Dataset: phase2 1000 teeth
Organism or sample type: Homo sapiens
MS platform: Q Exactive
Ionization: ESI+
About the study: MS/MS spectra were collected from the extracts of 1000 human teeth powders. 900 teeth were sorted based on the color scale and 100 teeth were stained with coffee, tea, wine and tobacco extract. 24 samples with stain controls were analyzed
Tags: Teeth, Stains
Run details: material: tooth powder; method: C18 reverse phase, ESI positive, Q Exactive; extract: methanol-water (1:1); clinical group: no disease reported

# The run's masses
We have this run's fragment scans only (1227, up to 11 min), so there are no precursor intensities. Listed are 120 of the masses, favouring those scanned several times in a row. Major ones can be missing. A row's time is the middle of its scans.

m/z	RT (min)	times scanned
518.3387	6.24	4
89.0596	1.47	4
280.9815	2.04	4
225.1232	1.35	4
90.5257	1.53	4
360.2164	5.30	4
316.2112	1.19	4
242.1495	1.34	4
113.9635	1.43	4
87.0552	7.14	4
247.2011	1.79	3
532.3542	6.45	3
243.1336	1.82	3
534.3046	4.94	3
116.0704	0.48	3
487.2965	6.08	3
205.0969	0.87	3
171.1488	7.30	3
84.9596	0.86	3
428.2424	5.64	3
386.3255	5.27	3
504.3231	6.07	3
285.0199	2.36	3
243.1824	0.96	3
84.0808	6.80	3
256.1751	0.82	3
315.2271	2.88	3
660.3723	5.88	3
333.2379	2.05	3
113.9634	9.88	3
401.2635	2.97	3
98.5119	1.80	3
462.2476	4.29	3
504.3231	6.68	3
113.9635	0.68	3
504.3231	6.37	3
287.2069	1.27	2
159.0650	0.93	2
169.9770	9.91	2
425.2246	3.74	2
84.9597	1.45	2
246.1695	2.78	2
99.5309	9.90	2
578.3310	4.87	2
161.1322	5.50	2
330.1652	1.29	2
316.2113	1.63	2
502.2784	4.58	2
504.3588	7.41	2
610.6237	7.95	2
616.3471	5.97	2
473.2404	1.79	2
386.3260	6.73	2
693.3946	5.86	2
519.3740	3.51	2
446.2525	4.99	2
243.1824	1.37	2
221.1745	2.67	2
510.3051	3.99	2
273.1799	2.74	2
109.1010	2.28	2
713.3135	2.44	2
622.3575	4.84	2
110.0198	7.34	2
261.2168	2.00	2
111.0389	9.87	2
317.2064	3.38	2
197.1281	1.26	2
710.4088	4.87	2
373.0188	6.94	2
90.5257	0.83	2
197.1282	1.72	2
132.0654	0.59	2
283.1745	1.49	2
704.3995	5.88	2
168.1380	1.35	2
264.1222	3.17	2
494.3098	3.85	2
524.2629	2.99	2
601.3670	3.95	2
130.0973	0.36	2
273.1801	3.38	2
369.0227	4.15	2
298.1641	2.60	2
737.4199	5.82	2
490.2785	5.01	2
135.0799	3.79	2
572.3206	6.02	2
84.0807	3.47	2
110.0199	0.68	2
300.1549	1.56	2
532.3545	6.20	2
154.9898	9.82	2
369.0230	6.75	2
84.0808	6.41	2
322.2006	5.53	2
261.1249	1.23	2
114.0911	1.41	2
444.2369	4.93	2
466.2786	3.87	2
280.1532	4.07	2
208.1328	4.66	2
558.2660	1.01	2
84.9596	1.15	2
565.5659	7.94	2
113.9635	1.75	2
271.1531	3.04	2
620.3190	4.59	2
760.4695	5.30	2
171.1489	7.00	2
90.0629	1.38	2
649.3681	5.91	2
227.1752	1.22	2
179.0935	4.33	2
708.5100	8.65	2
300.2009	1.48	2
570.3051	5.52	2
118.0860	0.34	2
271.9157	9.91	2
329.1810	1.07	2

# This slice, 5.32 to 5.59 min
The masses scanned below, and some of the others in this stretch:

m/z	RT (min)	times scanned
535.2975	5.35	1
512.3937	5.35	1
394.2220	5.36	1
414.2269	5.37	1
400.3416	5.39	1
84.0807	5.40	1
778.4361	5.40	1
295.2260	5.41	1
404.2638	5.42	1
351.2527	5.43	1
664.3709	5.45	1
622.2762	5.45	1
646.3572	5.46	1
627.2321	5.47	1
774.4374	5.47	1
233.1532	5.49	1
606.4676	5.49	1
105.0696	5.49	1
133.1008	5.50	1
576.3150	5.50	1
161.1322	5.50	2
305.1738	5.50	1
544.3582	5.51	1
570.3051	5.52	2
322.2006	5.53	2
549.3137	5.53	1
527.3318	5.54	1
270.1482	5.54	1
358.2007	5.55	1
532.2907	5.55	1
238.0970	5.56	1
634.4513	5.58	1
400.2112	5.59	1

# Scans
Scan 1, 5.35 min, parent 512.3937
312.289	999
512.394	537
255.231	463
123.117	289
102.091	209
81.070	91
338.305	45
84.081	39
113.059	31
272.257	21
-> Ion formula probably C29H54NO6+.
Fragment ions:
  81.070: C6H9+
  102.091: C5H12NO+
  123.117: C9H15+
  255.231: C16H31O2+
  312.289: C19H38NO2+
  338.305: C21H40NO2+
  512.394: C29H54NO6+ (precursor)

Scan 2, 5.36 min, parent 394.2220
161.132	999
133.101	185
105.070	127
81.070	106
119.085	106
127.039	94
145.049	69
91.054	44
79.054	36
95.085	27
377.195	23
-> Ion formula probably C21H32NO6+.
Fragment ions:
  81.070: C6H9+
  91.054: C7H7+
  105.070: C8H9+
  119.085: C9H11+
  127.039: C6H7O3+
  133.101: C10H13+
  145.049: C6H9O4+
  161.132: C12H17+

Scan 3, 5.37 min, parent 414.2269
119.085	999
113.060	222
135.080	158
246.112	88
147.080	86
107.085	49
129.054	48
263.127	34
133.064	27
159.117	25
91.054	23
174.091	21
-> Composition C24H32NO5+; not identified further.
Fragment ions:
  107.085: C8H11+
  113.060: C6H9O2+
  119.085: C9H11+
  129.054: C6H9O3+
  135.080: C9H11O+
  147.080: C10H11O+
  246.112: C14H16NO3+

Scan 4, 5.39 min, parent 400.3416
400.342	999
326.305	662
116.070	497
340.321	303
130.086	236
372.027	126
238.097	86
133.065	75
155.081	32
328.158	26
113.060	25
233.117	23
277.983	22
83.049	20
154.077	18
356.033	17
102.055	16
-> Composition C23H46NO4+; not identified further.
Fragment ions:
  116.070: C5H10NO2+
  130.086: C6H12NO2+
  133.065: C9H9O+
  326.305: C20H40NO2+
  340.321: C21H42NO2+
  400.342: C23H46NO4+ (precursor)

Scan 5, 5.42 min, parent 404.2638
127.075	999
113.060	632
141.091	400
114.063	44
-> Candidate ion formulas, none certain: C20H38NO7+ 0.85. Assuming C20H38NO7+: fragment formulas: 141.091 C8H13O2+, 127.075 C7H11O2+, 113.060 C6H9O2+.

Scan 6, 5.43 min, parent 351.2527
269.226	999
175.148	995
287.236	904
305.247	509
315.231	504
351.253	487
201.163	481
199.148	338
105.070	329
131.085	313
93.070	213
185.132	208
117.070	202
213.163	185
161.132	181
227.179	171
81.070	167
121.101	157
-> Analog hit: alprostadil | CCCCCC(O)C=CC1C(O)CC(=O)C1CCCCCCC(=O)O | [M+H-H2O]+ | delta +14.0157 | +CH2. 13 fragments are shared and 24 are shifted. That gives C21H35O4+. The link is tentative.
Fragment ions:
  81.070: C6H9+
  93.070: C7H9+
  105.070: C8H9+
  117.070: C9H9+
  121.101: C9H13+
  131.085: C10H11+
  161.132: C12H17+
  175.148: C13H19+
  185.132: C14H17+
  201.163: C15H21+
  269.226: C20H29+
  287.236: C20H31O+
  305.247: C20H33O2+
  315.231: C21H31O2+
  351.253: C21H35O4+ (precursor)

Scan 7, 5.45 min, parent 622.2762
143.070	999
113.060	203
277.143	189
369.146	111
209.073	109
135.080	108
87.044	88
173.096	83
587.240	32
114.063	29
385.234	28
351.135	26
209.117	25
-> Likely formula C32H41ClO9 ([M+NH4]+, ion C32H45ClNO9+).
Fragment ions:
  87.044: C4H7O2+
  113.060: C6H9O2+
  135.080: C9H11O+
  143.070: C7H11O3+
  173.096: C12H13O+
  209.073: C12H14ClO+
  277.143: C16H21O4+
  369.146: C19H26ClO5+
Ranked candidates for C32H41ClO9 [M+NH4]+:
  C=C(C)C(=O)OCC(O)COc1ccc(C(C)(C)c2ccc(OCC(CCl)OCC(O)COC(=O)C(=C)C)cc2)cc1 (in silico) (0.12)
  something else (0.88)

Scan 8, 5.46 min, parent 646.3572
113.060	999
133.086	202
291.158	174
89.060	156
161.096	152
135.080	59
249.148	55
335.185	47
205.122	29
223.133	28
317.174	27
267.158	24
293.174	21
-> C35H48O10, [M+NH4]+: C(COCCOC(=O)C(=C)C)OCCOc1ccc(C(C)(C)c2ccc(OCCOCCOCCOC(=O)C(=C)C)cc2)cc1 or an isomer (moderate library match).
Fragment ions:
  113.060: C6H9O2+
  135.080: C9H11O+
  161.096: C11H13O+
  205.122: C13H17O2+
  291.158: C17H23O4+
  335.185: C19H27O5+

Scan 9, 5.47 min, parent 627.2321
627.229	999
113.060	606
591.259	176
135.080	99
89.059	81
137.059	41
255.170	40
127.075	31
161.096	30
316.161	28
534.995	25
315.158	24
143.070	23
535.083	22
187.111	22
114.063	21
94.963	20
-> Elutes with scan 7, and the two masses fit one molecule, C32H41ClO9, as [M+NH4]+ there and [M+Na]+ here. The ion is then C32H41ClNaO9+.
Fragment ions:
  113.060: C6H9O2+
  127.075: C7H11O2+
  135.080: C9H11O+
  137.059: C8H9O2+
  161.096: C11H13O+
  627.229: C32H41ClNaO9+ (precursor)

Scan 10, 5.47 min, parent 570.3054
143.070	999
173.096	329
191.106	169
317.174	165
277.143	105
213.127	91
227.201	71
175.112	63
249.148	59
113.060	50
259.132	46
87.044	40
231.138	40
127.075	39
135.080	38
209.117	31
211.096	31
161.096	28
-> Likely formula C32H40O8 ([M+NH4]+, ion C32H44NO8+).
Fragment ions:
  87.044: C4H7O2+
  113.060: C6H9O2+
  143.070: C7H11O3+
  173.096: C12H13O+
  175.112: C12H15O+
  191.106: C12H15O2+
  213.127: C15H17O+
  227.201: C14H27O2+
  231.138: C15H19O2+
  249.148: C15H21O3+
  259.132: C16H19O3+
  277.143: C16H21O4+
  317.174: C19H25O4+

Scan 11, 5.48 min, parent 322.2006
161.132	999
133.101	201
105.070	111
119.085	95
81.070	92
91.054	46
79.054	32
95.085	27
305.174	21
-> Composition C18H28NO4+; not identified further.
Fragment ions:
  81.070: C6H9+
  91.054: C7H7+
  105.070: C8H9+
  119.085: C9H11+
  133.101: C10H13+
  161.132: C12H17+

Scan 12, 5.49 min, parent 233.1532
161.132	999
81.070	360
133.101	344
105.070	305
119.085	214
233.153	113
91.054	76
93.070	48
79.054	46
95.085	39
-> Composition C15H21O2+; not identified further.
Fragment ions:
  79.054: C6H7+
  81.070: C6H9+
  91.054: C7H7+
  93.070: C7H9+
  105.070: C8H9+
  119.085: C9H11+
  133.101: C10H13+
  161.132: C12H17+
  233.153: C15H21O2+ (precursor)

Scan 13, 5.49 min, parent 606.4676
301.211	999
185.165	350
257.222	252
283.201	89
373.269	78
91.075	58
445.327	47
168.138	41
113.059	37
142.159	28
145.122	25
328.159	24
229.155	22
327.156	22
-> Candidate ion formulas, none certain: C31H64N3O8+ 0.19. Fragments with one fitting formula: 91.075 C4H11O2+.

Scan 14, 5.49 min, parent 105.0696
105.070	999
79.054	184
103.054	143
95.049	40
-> Composition C8H9+; not identified further.
Fragment ions:
  79.054: C6H7+
  105.070: C8H9+ (precursor)

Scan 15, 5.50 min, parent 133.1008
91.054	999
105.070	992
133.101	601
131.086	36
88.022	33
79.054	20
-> Composition C10H13+; not identified further.
Fragment ions:
  91.054: C7H7+
  105.070: C8H9+
  133.101: C10H13+ (precursor)

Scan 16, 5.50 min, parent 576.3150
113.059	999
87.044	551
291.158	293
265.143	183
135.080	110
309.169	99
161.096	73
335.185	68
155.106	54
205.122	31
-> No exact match. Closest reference: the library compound, C=C(C)C(=O)OCCOCCOCCOc1ccc(C(C)(C)c2ccc(OCCOCCOCCOC(=O)C(=C)C)cc2)cc1 ([M+NH4]+ 646.3586), shifted by -70.0419 (-C4H6O). (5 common, 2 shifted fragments) Formula C31H42O9, [M+NH4]+. The formula is firmer than the structure.
Fragment ions:
  87.044: C4H7O2+
  113.059: C6H9O2+
  135.080: C9H11O+
  161.096: C11H13O+
  205.122: C13H17O2+
  265.143: C15H21O4+
  291.158: C17H23O4+
  309.169: C17H25O5+
  335.185: C19H27O5+

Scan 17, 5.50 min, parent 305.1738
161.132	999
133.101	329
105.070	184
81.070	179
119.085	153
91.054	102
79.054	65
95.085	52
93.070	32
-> Likely formula C18H24O4 ([M+H]+, ion C18H25O4+).
Fragment ions:
  79.054: C6H7+
  81.070: C6H9+
  91.054: C7H7+
  95.085: C7H11+
  105.070: C8H9+
  119.085: C9H11+
  133.101: C10H13+
  161.132: C12H17+
Ranked candidates for C18H24O4 [M+H]+:
  Tricyclodecanedimethanol diacrylate, C=CC(=O)OCC1CC2CC1C1CCC(COC(=O)C=C)C21 (0.17)
  C=CC(=O)OCC1CC2CC1C1C(COC(=O)C=C)CCC21 (0.10)
  C=CC(=O)OCC1CC2C3CCC(COC(=O)C=C)(C3)C2C1 (0.09)
  C=CC(=O)OCC1CCC2C1C1CCC2(COC(=O)C=C)C1 (0.08)
  C=CC(=O)OCC1CC2C3CCC(C3)C2C1COC(=O)C=C (0.06)
  something else (0.50)

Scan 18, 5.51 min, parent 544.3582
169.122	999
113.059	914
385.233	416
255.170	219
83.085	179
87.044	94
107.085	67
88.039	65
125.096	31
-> Ion formula probably C27H50N3O8+.
Fragment ions:
  83.085: C6H11+
  87.044: C4H7O2+
  88.039: C3H6NO2+
  107.085: C8H11+
  113.059: C6H9O2+
  169.122: C10H17O2+
  255.170: C13H23N2O3+
  385.233: C19H33N2O6+

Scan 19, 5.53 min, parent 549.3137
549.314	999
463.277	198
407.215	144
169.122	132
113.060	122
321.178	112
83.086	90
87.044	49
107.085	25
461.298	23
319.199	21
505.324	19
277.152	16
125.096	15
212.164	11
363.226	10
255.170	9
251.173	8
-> Likely formula C27H46N2O8 ([M+Na]+, ion C27H46N2NaO8+).
Fragment ions:
  83.086: C6H11+
  87.044: C4H7O2+
  107.085: C8H11+
  113.060: C6H9O2+
  125.096: C8H13O+
  169.122: C10H17O2+
  212.164: C12H22NO2+
  255.170: C13H23N2O3+
  277.152: C13H22N2NaO3+
  319.199: C16H28N2NaO3+
  321.178: C15H26N2NaO4+
  363.226: C18H32N2NaO4+
  407.215: C19H32N2NaO6+
  461.298: C24H42N2NaO5+
  463.277: C23H40N2NaO6+
  505.324: C26H46N2NaO6+
  549.314: C27H46N2NaO8+ (precursor)

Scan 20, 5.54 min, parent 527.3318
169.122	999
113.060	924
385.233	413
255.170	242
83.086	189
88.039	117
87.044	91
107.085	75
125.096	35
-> Appears at about the same time as scan 19, and together they fit one molecule, C27H46N2O8, as [M+Na]+ there and [M+H]+ here. So this ion is probably C27H47N2O8+.
Fragment ions:
  83.086: C6H11+
  87.044: C4H7O2+
  88.039: C3H6NO2+
  107.085: C8H11+
  113.060: C6H9O2+
  169.122: C10H17O2+
  255.170: C13H23N2O3+
  385.233: C19H33N2O6+

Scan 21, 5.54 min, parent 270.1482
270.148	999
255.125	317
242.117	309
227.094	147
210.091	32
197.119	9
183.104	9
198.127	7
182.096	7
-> Likely formula C17H19NO2 ([M+H]+, ion C17H20NO2+).
Fragment ions:
  210.091: C14H12NO+
  227.094: C14H13NO2+•
  242.117: C15H16NO2+
  255.125: C16H17NO2+•
  270.148: C17H20NO2+ (precursor)
Ranked candidates:
  ethyl 3-[4-(dimethylamino)phenyl]benzoate, CCOC(=O)c1cccc(-c2ccc(N(C)C)cc2)c1 as [M+H]+ (0.21)
  ethyl 4-[4-(dimethylamino)phenyl]benzoate, CCOC(=O)c1ccc(-c2ccc(N(C)C)cc2)cc1 as [M+H]+ (0.06)
  (4-ethoxycarbonylphenyl)-dimethyl-phenylazanium, CCOC(=O)c1ccc([N+](C)(C)c2ccccc2)cc1 as [M]+ (0.04)
  something else (0.69)

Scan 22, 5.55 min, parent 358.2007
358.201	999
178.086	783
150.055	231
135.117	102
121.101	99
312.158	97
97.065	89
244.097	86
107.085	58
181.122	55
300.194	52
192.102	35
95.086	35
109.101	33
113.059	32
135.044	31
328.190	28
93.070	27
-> Composition C21H28NO4+; not identified further.
Fragment ions:
  95.086: C7H11+
  97.065: C6H9O+
  107.085: C8H11+
  109.101: C8H13+
  113.059: C6H9O2+
  121.101: C9H13+
  135.117: C10H15+
  150.055: C8H8NO2+
  178.086: C10H12NO2+
  181.122: C11H17O2+
  192.102: C11H14NO2+
  244.097: C14H14NO3+
  300.194: C19H26NO2+
  312.158: C19H22NO3+
  358.201: C21H28NO4+ (precursor)

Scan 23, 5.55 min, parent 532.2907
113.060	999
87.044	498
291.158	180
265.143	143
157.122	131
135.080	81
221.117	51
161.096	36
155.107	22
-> Likely formula C29H38O8 ([M+NH4]+, ion C29H42NO8+).
Fragment ions:
  87.044: C4H7O2+
  113.060: C6H9O2+
  135.080: C9H11O+
  157.122: C9H17O2+
  221.117: C13H17O3+
  265.143: C15H21O4+
  291.158: C17H23O4+
Ranked candidates for C29H38O8 [M+NH4]+:
  C=C(C)C(=O)OCCOCCOc1ccc(C(C)(C)c2ccc(OCCOCCOC(C)=O)cc2)cc1 (in silico) (0.22)
  something else (0.78)

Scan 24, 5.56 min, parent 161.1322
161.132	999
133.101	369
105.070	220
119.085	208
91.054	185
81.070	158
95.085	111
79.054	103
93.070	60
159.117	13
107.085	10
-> Composition C12H17+; not identified further.
Fragment ions:
  79.054: C6H7+
  81.070: C6H9+
  91.054: C7H7+
  93.070: C7H9+
  95.085: C7H11+
  105.070: C8H9+
  119.085: C9H11+
  133.101: C10H13+
  161.132: C12H17+ (precursor)

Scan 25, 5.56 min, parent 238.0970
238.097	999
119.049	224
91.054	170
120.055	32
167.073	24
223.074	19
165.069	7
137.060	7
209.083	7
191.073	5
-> Likely formula C14H11N3O ([M+H]+, ion C14H12N3O+).
Fragment ions:
  91.054: C7H7+
  119.049: C8H7O+
  120.055: C6H6N3+
  167.073: C12H9N+•
  238.097: C14H12N3O+ (precursor)
Ranked candidates:
  2-(benzotriazol-2-yl)-4-ethenylphenol, C=Cc1ccc(O)c(-n2nc3ccccc3n2)c1 as [M+H]+ (0.15)
  2-(benzotriazol-2-yl)-6-ethenylphenol, C=Cc1cccc(-n2nc3ccccc3n2)c1O as [M+H]+ (0.09)
  2-(benzotriazol-2-yl)-5-ethenylphenol, C=Cc1ccc(-n2nc3ccccc3n2)c(O)c1 as [M+H]+ (0.03)
  2-(benzotriazol-2-yl)-4-(2-hydroxyethyl)phenol, OCCc1ccc(O)c(-n2nc3ccccc3n2)c1 as [M+H-H2O]+ (0.03)
  4-(benzotriazol-2-yl)-2-ethenylphenol, C=Cc1cc(-n2nc3ccccc3n2)ccc1O as [M+H]+ (0.03)
  something else (0.67)

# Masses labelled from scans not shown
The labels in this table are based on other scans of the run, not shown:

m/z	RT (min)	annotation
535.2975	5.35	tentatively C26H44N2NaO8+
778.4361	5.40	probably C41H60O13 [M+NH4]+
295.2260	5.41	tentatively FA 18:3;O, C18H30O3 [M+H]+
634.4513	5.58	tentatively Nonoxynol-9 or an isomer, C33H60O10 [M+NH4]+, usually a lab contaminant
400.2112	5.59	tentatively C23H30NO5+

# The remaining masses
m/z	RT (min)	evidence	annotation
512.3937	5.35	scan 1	tentatively C29H54NO6+
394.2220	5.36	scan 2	tentatively C21H32NO6+
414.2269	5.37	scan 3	C24H32NO5+
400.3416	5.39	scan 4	C23H46NO4+
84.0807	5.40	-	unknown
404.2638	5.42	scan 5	unknown
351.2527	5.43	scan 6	C21H35O4+
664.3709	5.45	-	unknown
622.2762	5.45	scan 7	probably C32H41ClO9 [M+NH4]+
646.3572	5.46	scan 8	tentatively C=C(C)C(=O)OCCOCCOCCOc1ccc(C(C)(C)c2ccc(OCCOCCOCCOC(=O)C(=C)C)cc2)cc1 or an isomer, C35H48O10 [M+NH4]+
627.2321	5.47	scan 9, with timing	probably [M+Na]+ of the molecule that gives 622.2762 (C32H41ClO9)
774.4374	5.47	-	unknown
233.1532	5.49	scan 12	C15H21O2+
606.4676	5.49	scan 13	unknown
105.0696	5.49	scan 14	C8H9+
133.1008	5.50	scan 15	C10H13+
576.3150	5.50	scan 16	probably C31H42O9 [M+NH4]+
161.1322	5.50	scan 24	C12H17+
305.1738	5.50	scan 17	probably C18H24O4 [M+H]+
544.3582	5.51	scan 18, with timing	probably [M+NH4]+ of the molecule that gives 549.3137 (C27H46N2O8)
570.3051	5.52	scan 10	probably C32H40O8 [M+NH4]+
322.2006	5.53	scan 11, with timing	probably [M+NH4]+ of the molecule that gives 305.1738 (C18H24O4)
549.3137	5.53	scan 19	probably C27H46N2O8 [M+Na]+
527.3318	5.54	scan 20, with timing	probably [M+H]+ of the molecule that gives 549.3137 (C27H46N2O8)
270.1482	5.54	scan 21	probably C17H19NO2 [M+H]+
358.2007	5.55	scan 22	C21H28NO4+
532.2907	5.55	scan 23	probably C29H38O8 [M+NH4]+
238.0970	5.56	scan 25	probably C14H11N3O [M+H]+

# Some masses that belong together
- At 5.45 min, 2 masses probably come from one molecule, C32H41ClO9: 622.2762 [M+NH4]+ and 627.2321 [M+Na]+.
- At 5.50 min, 2 masses probably come from one molecule, C18H24O4: 305.1738 [M+H]+ and 322.2006 [M+NH4]+.
- At 5.53 min, 3 masses probably come from one molecule, C27H46N2O8: 549.3137 [M+Na]+, 527.3318 [M+H]+ and 544.3582 [M+NH4]+.